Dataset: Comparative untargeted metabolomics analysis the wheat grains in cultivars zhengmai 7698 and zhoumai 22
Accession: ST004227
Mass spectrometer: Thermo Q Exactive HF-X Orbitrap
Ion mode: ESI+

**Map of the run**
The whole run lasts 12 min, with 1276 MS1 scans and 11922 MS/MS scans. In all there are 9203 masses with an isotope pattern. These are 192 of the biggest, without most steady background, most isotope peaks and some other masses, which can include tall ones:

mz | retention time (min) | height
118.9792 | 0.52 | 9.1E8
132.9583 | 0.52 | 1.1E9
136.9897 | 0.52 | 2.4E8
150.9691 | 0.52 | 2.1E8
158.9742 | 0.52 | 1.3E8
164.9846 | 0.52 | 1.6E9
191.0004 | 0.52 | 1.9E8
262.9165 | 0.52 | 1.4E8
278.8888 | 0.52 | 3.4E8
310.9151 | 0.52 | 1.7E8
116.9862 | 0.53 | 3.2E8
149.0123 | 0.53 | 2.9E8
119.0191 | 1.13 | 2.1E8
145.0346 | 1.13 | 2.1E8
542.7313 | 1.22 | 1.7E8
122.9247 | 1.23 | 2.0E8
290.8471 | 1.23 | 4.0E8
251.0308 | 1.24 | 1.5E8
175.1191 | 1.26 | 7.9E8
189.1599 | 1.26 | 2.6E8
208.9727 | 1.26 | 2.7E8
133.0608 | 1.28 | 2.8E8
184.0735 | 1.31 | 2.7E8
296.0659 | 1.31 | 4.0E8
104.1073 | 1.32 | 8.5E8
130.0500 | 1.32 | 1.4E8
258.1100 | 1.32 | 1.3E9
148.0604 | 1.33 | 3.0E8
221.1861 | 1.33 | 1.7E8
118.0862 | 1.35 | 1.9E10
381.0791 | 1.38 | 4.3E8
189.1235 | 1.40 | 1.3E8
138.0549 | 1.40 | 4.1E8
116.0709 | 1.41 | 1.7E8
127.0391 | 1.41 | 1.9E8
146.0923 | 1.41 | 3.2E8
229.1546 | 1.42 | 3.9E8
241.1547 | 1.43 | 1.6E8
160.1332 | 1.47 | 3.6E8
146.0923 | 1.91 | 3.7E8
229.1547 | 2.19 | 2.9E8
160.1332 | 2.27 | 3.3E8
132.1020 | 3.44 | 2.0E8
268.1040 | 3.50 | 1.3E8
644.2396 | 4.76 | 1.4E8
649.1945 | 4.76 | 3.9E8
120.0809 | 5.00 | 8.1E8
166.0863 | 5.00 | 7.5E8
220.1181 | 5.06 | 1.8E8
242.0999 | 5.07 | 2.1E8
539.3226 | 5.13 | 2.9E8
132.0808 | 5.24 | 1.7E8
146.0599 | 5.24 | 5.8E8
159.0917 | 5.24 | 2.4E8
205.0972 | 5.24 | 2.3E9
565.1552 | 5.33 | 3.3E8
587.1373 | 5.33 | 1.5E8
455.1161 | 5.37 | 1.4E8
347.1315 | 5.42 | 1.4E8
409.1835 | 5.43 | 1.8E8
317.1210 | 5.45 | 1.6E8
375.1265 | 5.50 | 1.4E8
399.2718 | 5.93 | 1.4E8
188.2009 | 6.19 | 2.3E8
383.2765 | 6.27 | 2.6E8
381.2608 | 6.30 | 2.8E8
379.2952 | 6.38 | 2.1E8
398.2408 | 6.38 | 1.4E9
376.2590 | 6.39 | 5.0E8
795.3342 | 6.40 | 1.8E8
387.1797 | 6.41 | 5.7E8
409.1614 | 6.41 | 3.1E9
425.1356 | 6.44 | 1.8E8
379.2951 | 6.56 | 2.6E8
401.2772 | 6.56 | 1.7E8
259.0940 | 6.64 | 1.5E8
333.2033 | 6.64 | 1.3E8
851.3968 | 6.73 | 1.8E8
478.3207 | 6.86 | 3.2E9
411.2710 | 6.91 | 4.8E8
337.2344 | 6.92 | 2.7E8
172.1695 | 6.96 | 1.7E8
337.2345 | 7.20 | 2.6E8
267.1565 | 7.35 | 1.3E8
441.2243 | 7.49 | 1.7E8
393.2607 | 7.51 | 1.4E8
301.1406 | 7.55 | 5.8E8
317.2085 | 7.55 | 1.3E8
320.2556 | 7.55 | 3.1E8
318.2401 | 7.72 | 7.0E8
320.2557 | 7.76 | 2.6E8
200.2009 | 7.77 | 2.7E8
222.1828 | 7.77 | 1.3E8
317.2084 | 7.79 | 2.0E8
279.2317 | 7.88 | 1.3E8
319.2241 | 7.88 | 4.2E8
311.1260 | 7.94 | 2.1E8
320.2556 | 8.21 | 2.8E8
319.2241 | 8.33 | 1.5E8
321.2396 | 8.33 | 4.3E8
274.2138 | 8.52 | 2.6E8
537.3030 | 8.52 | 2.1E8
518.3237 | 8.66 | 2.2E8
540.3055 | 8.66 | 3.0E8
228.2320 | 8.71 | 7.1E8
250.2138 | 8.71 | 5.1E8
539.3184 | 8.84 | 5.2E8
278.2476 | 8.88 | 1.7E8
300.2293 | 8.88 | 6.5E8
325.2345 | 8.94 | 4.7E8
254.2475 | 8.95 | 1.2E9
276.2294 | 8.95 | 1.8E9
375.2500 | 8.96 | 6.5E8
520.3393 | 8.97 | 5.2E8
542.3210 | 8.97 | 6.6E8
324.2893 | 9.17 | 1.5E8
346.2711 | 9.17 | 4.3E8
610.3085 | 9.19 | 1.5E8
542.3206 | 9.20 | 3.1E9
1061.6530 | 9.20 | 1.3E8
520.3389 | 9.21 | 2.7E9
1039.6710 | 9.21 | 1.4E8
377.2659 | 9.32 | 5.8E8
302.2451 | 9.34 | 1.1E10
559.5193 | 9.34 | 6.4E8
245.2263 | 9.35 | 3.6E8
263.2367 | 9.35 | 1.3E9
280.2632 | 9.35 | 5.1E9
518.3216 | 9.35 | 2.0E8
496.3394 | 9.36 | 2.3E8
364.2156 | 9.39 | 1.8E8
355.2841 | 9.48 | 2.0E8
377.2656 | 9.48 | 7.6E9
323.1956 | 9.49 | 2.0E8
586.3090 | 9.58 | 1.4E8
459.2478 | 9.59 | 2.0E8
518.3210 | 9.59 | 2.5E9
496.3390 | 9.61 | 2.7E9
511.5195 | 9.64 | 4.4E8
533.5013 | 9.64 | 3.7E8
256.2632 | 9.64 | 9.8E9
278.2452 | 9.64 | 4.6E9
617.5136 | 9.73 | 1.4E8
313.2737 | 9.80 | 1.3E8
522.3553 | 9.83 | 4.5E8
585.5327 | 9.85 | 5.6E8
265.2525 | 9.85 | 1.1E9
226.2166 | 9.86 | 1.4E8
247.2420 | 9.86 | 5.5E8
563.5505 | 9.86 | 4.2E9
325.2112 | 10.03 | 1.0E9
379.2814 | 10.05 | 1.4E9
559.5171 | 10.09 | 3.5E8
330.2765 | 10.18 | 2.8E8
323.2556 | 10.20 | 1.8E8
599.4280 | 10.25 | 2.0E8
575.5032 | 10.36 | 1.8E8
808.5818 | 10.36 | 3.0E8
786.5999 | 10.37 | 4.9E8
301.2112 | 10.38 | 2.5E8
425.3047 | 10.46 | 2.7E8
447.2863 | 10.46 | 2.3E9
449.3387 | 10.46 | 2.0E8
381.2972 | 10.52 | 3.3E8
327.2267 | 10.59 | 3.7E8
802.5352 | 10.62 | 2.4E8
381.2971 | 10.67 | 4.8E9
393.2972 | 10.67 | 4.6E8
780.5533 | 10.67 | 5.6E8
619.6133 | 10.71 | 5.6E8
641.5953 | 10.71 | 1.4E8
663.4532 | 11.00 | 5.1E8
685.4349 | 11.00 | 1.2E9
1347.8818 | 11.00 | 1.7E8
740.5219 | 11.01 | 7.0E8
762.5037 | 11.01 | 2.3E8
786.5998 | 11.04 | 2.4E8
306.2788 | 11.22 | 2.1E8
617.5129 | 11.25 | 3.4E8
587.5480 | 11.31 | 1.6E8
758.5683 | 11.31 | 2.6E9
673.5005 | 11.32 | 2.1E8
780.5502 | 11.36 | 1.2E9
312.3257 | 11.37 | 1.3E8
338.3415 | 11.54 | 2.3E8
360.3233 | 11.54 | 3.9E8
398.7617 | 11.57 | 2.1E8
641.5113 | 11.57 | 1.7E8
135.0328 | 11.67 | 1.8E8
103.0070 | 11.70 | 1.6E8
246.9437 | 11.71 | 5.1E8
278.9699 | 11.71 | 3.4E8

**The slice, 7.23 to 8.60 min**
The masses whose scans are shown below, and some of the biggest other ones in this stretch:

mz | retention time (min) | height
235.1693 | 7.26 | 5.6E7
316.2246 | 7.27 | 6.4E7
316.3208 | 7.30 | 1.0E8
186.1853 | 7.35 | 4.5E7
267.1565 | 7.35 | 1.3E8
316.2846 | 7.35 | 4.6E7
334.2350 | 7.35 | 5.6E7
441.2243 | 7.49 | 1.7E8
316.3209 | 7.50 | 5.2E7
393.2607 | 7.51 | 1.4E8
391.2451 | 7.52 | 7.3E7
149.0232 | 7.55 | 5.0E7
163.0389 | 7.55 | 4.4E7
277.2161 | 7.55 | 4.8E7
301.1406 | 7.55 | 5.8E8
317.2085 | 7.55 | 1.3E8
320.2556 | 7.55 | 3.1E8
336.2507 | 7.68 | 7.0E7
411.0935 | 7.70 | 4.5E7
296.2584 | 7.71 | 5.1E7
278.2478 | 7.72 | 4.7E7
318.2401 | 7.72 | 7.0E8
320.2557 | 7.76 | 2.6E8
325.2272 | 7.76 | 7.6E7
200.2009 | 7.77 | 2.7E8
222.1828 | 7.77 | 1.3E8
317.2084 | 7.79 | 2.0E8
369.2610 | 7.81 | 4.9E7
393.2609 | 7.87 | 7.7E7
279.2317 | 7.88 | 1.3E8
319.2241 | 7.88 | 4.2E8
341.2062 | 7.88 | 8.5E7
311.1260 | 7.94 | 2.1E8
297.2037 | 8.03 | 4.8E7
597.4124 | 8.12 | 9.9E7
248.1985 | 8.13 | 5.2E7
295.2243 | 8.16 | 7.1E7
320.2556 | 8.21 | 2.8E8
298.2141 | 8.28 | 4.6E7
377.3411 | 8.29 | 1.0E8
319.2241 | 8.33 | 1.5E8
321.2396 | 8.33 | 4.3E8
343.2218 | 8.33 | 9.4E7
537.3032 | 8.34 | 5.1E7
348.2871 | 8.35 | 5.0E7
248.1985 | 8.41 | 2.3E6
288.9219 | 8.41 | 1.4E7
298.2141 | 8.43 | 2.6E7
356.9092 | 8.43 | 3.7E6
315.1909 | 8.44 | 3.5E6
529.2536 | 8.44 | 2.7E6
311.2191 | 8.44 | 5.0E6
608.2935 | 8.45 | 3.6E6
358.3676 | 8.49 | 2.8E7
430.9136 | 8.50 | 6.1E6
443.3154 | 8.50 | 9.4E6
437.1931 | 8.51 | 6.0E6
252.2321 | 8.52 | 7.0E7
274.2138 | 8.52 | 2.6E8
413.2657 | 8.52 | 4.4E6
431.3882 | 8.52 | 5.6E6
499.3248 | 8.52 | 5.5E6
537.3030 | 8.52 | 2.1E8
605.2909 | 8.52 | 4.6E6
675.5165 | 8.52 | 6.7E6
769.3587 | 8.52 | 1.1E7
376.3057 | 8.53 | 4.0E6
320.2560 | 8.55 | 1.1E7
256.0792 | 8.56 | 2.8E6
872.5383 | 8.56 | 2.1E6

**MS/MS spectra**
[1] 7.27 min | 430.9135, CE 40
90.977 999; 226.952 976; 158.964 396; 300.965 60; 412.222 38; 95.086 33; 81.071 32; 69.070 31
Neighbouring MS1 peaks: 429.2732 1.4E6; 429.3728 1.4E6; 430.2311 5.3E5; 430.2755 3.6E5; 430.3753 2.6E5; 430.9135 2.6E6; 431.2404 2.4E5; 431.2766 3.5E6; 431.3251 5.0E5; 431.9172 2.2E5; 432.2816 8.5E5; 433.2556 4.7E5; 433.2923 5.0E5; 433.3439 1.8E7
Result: Reads as salt cluster ion. The spectrum may be mixed.

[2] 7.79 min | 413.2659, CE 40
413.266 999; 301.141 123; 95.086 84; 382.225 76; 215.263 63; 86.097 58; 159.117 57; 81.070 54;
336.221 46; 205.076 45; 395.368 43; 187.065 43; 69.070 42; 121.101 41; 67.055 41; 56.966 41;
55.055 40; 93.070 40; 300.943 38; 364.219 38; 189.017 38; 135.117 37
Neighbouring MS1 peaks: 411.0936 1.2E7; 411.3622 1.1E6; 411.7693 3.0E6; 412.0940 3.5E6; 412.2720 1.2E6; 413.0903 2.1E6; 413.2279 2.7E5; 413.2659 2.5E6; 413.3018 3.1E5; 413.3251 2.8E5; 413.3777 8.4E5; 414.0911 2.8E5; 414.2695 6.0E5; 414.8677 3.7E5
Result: Mass differences fit CH5N to 382.225. By mass alone: 159.117 C12H15+, 135.117 C10H15+, 121.101 C9H13+, 95.086 C7H11+, 93.070 C7H9+, 86.097 C5H12N+, 81.070 C6H9+, 69.070 C5H9+, 67.055 C5H7+, 55.055 C4H7+. Often a marker: 86.097 (leucine or isoleucine immonium); isomers are possible. No confident formula. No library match. The spectrum may be mixed.

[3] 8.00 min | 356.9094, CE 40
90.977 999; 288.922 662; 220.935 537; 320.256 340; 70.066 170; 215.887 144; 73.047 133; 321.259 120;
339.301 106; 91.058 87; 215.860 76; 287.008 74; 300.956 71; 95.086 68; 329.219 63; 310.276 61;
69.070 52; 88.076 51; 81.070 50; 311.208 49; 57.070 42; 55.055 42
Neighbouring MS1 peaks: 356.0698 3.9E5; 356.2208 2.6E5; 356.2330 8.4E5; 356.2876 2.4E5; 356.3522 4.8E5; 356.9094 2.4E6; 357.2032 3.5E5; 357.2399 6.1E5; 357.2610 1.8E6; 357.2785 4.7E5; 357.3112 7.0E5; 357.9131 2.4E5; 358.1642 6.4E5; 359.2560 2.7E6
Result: By mass alone: 95.086 C7H11+, 88.076 C4H10NO+, 81.070 C6H9+, 70.066 C4H8N+, 69.070 C5H9+. Often a marker: 70.066 (proline immonium); isomers are possible. No confident formula. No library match. The spectrum may be mixed.

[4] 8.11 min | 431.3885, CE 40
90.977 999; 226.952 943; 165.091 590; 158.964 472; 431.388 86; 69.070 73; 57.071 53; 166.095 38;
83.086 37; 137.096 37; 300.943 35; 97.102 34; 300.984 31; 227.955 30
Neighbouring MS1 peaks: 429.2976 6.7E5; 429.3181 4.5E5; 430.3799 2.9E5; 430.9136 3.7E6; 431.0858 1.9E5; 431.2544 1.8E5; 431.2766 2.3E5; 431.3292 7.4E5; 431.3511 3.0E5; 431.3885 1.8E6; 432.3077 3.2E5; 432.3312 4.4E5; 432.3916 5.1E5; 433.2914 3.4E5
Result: Ion formula C29H51O2+; adduct and structure open. Some main peaks are unassigned, so the spectrum may be mixed. The spectrum may be mixed.

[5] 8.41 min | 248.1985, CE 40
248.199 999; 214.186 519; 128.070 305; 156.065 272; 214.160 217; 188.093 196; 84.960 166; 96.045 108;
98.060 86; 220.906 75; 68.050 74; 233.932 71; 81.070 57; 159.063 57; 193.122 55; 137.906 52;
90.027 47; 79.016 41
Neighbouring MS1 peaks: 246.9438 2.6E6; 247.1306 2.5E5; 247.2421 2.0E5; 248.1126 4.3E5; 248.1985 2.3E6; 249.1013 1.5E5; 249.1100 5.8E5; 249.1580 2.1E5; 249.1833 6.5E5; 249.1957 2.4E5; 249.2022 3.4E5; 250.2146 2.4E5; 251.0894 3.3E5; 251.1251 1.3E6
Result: Ion formula C14H27NNaO+; adduct and structure open. This ion alone may not settle the call. Some main peaks are unassigned, so the spectrum may be mixed.

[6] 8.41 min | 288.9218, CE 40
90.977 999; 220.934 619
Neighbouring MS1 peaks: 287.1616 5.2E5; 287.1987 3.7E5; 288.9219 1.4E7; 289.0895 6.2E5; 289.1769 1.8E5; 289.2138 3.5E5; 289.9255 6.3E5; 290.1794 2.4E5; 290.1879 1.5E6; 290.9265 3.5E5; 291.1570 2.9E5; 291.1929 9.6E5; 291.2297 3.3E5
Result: Reads as inorganic or metal-containing ion. A better scan would help confirm this.

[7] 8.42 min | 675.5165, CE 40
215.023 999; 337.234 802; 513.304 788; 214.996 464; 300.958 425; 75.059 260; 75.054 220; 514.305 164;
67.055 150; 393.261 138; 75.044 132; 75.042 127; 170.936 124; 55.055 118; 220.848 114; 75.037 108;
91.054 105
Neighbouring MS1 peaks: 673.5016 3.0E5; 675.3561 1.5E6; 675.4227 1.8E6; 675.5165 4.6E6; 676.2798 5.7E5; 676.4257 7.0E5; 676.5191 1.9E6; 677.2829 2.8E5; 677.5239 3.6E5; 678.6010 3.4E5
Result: By mass alone: 91.054 C7H7+, 75.044 C3H7O2+, 67.055 C5H7+, 55.055 C4H7+. No confident formula. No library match.

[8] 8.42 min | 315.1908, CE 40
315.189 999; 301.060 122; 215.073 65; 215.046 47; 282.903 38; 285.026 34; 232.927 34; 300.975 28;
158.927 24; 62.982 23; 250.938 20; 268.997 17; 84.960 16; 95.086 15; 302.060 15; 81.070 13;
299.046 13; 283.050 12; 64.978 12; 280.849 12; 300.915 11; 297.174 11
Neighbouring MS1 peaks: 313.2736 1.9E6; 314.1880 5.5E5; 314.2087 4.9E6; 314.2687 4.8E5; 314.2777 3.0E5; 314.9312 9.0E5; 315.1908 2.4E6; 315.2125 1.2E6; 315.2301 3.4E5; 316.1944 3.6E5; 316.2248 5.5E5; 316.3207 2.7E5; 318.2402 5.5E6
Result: By mass alone: 95.086 C7H11+, 81.070 C6H9+. No confident formula. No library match.

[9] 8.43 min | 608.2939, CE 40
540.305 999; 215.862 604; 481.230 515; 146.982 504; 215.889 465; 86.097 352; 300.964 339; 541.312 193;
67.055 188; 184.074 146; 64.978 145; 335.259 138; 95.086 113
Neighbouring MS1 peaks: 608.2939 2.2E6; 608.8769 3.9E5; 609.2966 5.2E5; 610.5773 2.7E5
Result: By mass alone: 95.086 C7H11+, 86.097 C5H12N+, 67.055 C5H7+. No confident formula. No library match.

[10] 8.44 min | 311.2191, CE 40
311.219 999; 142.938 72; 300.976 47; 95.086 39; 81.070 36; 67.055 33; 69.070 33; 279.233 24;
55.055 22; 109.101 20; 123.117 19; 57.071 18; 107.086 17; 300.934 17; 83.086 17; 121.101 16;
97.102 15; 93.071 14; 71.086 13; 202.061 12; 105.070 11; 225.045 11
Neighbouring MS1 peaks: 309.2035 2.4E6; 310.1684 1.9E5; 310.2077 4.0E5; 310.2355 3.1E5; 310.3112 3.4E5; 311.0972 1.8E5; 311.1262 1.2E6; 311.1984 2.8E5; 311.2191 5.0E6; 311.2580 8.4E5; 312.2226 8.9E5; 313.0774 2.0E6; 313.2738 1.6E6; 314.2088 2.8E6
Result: Likely formula C16H32O4 ([M+Na]+, ion C16H32NaO4+). A better scan would help confirm this.
Peak formulas, by exact mass:
- 55.055 = C4H7+
- 57.071 = C4H9+
- 67.055 = C5H7+
- 69.070 = C5H9+
- 71.086 = C5H11+
- 81.070 = C6H9+
- 83.086 = C6H11+
- 93.071 = C7H9+
- 95.086 = C7H11+
- 97.102 = C7H13+
- 105.070 = C8H9+
- 107.086 = C8H11+
- 109.101 = C8H13+
- 121.101 = C9H13+
- 123.117 = C9H15+
- 311.219 = C16H32NaO4+ (precursor)

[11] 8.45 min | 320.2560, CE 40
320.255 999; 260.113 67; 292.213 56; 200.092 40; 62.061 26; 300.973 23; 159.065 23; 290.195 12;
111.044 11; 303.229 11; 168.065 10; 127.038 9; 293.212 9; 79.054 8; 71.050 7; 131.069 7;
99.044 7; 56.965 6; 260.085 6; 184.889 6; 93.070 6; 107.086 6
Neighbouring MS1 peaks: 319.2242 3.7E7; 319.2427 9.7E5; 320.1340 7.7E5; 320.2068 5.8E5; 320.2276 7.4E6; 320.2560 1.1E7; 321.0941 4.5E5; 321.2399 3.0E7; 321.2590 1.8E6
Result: Ion formula C18H35NNaO2+; adduct and structure open. This ion alone may not settle the call.

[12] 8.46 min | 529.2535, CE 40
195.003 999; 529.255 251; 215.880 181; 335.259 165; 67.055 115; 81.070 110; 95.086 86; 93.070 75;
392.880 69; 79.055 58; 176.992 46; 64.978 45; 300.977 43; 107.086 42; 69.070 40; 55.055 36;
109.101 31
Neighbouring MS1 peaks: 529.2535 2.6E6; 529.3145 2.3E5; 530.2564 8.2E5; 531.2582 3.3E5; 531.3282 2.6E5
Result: A weak lead: LPG 18:3, C24H43O9P, [M+Na]+.
Peak formulas, by exact mass:
- 67.055 = C5H7+
- 69.070 = C5H9+
- 79.055 = C6H7+
- 81.070 = C6H9+
- 93.070 = C7H9+
- 95.086 = C7H11+
- 107.086 = C8H11+
- 176.992 = C3H7NaO5P+
- 195.003 = C3H9NaO6P+
- 335.259 = C21H35O3+
- 529.255 = C24H43NaO9P+ (precursor)

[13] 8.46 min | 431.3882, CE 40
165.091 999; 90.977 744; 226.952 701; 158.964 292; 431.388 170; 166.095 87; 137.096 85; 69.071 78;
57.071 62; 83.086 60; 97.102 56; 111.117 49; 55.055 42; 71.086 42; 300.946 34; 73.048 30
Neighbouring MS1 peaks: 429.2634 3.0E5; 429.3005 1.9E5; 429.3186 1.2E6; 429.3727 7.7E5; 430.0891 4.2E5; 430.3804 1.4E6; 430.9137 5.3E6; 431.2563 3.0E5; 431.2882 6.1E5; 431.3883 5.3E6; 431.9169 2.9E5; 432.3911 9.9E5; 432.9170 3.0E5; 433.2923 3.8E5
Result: [M+H]+ of C29H50O2; probably alpha-Tocopherol, Cc1c(C)c2c(c(C)c1O)CCC(C)(CCCC(C)CCCC(C)CCCC(C)C)O2 or a near isomer. Some main peaks are unassigned, so the spectrum may be mixed. The spectrum may be mixed.

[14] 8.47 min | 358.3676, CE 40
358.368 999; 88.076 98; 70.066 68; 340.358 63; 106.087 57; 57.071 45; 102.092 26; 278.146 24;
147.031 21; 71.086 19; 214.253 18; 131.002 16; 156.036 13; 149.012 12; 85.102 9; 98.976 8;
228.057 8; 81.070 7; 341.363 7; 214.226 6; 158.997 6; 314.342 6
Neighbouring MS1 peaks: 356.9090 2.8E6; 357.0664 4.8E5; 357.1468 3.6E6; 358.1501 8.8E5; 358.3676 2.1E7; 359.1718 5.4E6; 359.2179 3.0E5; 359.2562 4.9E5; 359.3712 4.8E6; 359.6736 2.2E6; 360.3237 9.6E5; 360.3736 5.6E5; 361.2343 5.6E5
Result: Ion formula C22H48NO2+; adduct and structure open.
Peak formulas, by exact mass:
- 57.071 = C4H9+
- 71.086 = C5H11+
- 81.070 = C6H9+
- 85.102 = C6H13+
- 214.253 = C14H32N+
- 314.342 = C20H44NO+
- 340.358 = C22H46NO+
- 358.368 = C22H48NO2+ (precursor)

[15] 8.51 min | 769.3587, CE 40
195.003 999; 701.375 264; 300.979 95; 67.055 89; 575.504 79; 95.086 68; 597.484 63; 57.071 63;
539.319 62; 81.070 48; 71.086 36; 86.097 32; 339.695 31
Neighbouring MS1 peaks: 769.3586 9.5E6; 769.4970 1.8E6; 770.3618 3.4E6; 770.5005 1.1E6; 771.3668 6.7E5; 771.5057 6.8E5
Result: By mass alone: 95.086 C7H11+, 67.055 C5H7+, 57.071 C4H9+. No confident formula. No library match.

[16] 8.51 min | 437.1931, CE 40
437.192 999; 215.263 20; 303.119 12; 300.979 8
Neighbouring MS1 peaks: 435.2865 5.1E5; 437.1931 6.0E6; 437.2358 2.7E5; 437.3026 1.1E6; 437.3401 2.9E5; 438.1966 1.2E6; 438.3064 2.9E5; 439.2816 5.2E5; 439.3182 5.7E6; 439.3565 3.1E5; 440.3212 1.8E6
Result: Best ion formula, uncertain: C24H30NaO6+.

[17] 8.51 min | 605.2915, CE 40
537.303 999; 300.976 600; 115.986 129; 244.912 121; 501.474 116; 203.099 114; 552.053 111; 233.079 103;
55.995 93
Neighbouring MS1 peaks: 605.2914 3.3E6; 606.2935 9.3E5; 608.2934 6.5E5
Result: Formula candidates: C25H50O14P+ 0.14. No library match.

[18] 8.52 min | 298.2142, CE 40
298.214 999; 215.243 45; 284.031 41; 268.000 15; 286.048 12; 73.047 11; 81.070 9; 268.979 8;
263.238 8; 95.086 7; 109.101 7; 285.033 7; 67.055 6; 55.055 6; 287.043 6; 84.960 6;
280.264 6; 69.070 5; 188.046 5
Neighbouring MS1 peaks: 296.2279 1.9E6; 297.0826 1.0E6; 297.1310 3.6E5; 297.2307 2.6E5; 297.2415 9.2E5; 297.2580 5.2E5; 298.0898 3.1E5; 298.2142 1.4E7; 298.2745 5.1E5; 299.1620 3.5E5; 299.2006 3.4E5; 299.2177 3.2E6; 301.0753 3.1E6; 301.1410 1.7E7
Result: Ion formula C18H29NNaO+; adduct and structure open. This ion alone may not settle the call.

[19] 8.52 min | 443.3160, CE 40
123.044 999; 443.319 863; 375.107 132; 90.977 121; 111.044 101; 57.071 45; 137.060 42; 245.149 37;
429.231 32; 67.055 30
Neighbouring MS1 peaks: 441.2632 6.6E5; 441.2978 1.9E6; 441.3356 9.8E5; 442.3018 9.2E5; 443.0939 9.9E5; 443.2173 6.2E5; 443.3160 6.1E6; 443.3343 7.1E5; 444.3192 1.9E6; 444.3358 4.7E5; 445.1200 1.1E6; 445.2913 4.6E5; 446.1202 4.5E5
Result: Likely formula C28H42O4 ([M+H]+, ion C28H43O4+). Class: Phenols.
Peak formulas, by exact mass:
- 57.071 = C4H9+
- 111.044 = C6H7O2+
- 123.044 = C7H7O2+
- 137.060 = C8H9O2+
- 443.319 = C28H43O4+ (precursor)
Chance of each structure for C28H42O4 [M+H]+:
- 5-[16-(3,5-dihydroxyphenyl)hexadecyl]benzene-1,3-diol, Oc1cc(O)cc(CCCCCCCCCCCCCCCCc2cc(O)cc(O)c2)c1 (in silico) (0.13)
- 2-[16-(2,5-dihydroxyphenyl)hexadecyl]benzene-1,4-diol, Oc1ccc(O)c(CCCCCCCCCCCCCCCCc2cc(O)ccc2O)c1 (0.04)
- not listed (0.83)

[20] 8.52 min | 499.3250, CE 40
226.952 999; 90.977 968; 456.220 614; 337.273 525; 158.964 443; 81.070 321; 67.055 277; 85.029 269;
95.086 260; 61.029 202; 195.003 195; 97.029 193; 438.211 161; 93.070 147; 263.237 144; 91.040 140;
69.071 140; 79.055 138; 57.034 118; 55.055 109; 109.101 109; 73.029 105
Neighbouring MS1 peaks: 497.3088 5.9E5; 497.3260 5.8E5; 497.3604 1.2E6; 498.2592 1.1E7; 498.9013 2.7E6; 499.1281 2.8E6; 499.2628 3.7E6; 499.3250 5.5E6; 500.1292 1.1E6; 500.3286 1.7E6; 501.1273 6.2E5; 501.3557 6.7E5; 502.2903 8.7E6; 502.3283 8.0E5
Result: Mass differences fit C6H10O5 to 337.273. By mass alone: 109.101 C8H13+, 97.029 C5H5O2+, 95.086 C7H11+, 93.070 C7H9+, 91.040 C3H7O3+, 85.029 C4H5O2+, 81.070 C6H9+, 79.055 C6H7+, 73.029 C3H5O2+, 69.071 C5H9+, 67.055 C5H7+, 61.029 C2H5O2+, 57.034 C3H5O+, 55.055 C4H7+. No confident formula. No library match. The spectrum may be mixed.

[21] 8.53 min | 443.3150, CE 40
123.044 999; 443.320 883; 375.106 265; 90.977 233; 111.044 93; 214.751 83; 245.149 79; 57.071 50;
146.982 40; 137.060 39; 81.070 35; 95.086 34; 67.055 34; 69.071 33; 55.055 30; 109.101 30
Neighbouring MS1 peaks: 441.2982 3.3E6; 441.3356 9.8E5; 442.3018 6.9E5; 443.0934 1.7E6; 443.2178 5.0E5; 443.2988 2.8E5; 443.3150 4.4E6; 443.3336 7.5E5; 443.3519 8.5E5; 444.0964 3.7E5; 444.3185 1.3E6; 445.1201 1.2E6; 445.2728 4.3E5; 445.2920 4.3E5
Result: Formula candidates: C28H43O4+ 0.60. Under C28H43O4+: assigned product ions: 123.044 C7H7O2+, 111.044 C6H7O2+, 57.071 C4H9+. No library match.

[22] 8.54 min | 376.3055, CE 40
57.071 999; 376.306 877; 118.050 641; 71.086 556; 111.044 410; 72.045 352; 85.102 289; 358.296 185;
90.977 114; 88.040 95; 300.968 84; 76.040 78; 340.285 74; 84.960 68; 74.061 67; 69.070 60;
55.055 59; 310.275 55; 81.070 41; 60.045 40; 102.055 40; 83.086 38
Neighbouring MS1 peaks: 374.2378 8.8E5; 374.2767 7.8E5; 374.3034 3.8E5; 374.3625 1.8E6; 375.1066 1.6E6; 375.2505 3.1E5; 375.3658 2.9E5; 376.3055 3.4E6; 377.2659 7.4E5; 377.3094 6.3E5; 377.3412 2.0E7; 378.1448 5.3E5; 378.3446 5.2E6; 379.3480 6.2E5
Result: Likely formula C20H41NO5 ([M+H]+, ion C20H42NO5+).
Peak formulas, by exact mass:
- 55.055 = C4H7+
- 57.071 = C4H9+
- 60.045 = C2H6NO+
- 69.070 = C5H9+
- 71.086 = C5H11+
- 72.045 = C3H6NO+
- 74.061 = C3H8NO+
- 76.040 = C2H6NO2+
- 81.070 = C6H9+
- 85.102 = C6H13+
- 88.040 = C3H6NO2+
- 111.044 = C6H7O2+
- 118.050 = C4H8NO3+
- 310.275 = C19H36NO2+
- 340.285 = C20H38NO3+
- 358.296 = C20H40NO4+
- 376.306 = C20H42NO5+ (precursor)
Chance of each structure for C20H41NO5 [M+H]+:
- CCCCCCCCCCCCCCC(O)C(O)C(CO)NCC(=O)O (in silico) (0.12)
- not listed (0.88)

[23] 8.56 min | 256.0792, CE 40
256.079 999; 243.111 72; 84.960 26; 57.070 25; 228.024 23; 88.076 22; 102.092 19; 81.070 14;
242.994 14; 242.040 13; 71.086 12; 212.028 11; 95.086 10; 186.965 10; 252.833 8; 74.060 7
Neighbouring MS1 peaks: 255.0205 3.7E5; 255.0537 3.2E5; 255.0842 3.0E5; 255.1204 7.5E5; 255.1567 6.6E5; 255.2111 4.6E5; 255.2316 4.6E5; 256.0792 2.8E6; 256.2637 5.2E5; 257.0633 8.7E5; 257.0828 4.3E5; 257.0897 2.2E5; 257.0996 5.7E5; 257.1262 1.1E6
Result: By mass alone: 102.092 C5H12NO+, 88.076 C4H10NO+, 74.060 C3H8NO+, 71.086 C5H11+, 57.070 C4H9+. No confident formula. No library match.

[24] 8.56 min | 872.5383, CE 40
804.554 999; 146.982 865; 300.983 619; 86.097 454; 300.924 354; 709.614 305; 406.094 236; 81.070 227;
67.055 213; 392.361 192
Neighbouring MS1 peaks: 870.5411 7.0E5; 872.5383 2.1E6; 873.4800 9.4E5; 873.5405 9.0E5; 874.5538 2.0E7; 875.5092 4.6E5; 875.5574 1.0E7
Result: By mass alone: 86.097 C5H12N+, 81.070 C6H9+, 67.055 C5H7+. Often a marker: 86.097 (leucine or isoleucine immonium); isomers are possible. No confident formula. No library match.

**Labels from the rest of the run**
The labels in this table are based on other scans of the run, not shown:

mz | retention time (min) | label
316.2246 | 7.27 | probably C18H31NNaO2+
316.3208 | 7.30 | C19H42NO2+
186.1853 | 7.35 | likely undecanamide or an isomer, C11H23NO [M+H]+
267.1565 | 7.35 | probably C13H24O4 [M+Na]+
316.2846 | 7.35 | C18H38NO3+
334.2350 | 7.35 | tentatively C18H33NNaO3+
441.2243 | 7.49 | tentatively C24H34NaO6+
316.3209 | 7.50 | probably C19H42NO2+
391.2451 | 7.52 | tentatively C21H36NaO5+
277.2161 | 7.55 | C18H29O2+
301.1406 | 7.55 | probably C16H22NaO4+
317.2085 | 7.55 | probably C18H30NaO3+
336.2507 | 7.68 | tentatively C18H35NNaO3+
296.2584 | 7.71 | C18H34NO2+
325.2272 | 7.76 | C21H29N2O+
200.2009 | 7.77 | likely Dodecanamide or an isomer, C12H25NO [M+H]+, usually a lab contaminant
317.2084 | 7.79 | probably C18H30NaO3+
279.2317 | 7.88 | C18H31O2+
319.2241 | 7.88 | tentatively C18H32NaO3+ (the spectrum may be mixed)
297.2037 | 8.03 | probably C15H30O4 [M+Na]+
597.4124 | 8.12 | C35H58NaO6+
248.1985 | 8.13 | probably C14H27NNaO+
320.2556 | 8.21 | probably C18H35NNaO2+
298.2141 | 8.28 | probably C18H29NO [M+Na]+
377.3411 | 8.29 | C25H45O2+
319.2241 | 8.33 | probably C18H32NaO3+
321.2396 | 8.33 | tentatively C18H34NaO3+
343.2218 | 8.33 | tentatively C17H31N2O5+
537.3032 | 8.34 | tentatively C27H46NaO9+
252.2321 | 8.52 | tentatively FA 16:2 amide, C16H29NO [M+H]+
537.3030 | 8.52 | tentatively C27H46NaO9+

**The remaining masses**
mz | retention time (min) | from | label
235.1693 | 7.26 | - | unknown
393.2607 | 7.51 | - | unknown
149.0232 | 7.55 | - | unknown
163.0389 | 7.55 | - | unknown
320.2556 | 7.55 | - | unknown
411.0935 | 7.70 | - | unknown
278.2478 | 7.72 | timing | probably [M+H-H2O]+ of the molecule that gives 296.2584 (C18H33NO2)
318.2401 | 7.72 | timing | probably [M+Na]+ of the molecule that gives 296.2584 (C18H33NO2)
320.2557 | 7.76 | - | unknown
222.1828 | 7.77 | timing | probably [M+Na]+ of the molecule that gives 200.2009 (likely Dodecanamide or an isomer), usually a lab contaminant
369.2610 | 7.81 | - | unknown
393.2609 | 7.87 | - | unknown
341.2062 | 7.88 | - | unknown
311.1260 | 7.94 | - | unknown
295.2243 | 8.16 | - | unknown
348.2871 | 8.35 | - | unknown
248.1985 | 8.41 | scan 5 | probably C14H27NNaO+ (the spectrum may be mixed)
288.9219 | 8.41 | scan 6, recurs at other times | probably an inorganic or metal-containing ion (perhaps background, or a peak's tail)
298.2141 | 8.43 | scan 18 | probably C18H29NNaO+
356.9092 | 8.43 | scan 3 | unknown
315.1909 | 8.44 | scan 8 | unknown
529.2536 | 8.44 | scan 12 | tentatively LPG 18:3, C24H43O9P [M+Na]+
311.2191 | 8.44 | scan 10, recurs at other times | probably C16H32O4 [M+Na]+ (perhaps background, or a peak's tail)
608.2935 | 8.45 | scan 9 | unknown
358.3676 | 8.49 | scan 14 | C22H48NO2+
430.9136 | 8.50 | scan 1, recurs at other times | probably a salt cluster ion (perhaps background, or a peak's tail)
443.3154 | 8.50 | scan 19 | probably C28H42O4 [M+H]+
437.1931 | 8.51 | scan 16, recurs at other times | tentatively C24H30NaO6+ (perhaps background, or a peak's tail)
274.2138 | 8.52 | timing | probably [M+Na]+ of the molecule that gives 252.2321 (tentatively FA 16:2 amide)
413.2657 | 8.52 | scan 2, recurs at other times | unknown (perhaps background, or a peak's tail)
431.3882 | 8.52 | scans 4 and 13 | likely alpha-Tocopherol or an isomer, C29H50O2 [M+H]+ (the spectrum may be mixed)
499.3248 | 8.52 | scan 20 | unknown
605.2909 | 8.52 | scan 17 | unknown
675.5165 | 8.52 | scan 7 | unknown
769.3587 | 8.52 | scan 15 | unknown
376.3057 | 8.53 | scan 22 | probably C20H41NO5 [M+H]+
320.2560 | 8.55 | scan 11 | probably C18H35NNaO2+
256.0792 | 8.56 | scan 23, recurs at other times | unknown (perhaps background, or a peak's tail)
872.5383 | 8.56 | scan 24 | unknown

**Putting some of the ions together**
- At 7.71 min, 3 masses probably come from one molecule, C18H33NO2: 296.2584 [M+H]+, 318.2401 [M+Na]+ and 278.2478 [M+H-H2O]+.
- At 7.77 min, 2 masses probably come from one molecule, likely Dodecanamide or an isomer (C12H25NO), usually a lab contaminant: 200.2009 [M+H]+ and 222.1828 [M+Na]+.
- At 8.52 min, 2 masses probably come from one molecule, tentatively FA 16:2 amide (C16H29NO): 252.2321 [M+H]+ and 274.2138 [M+Na]+.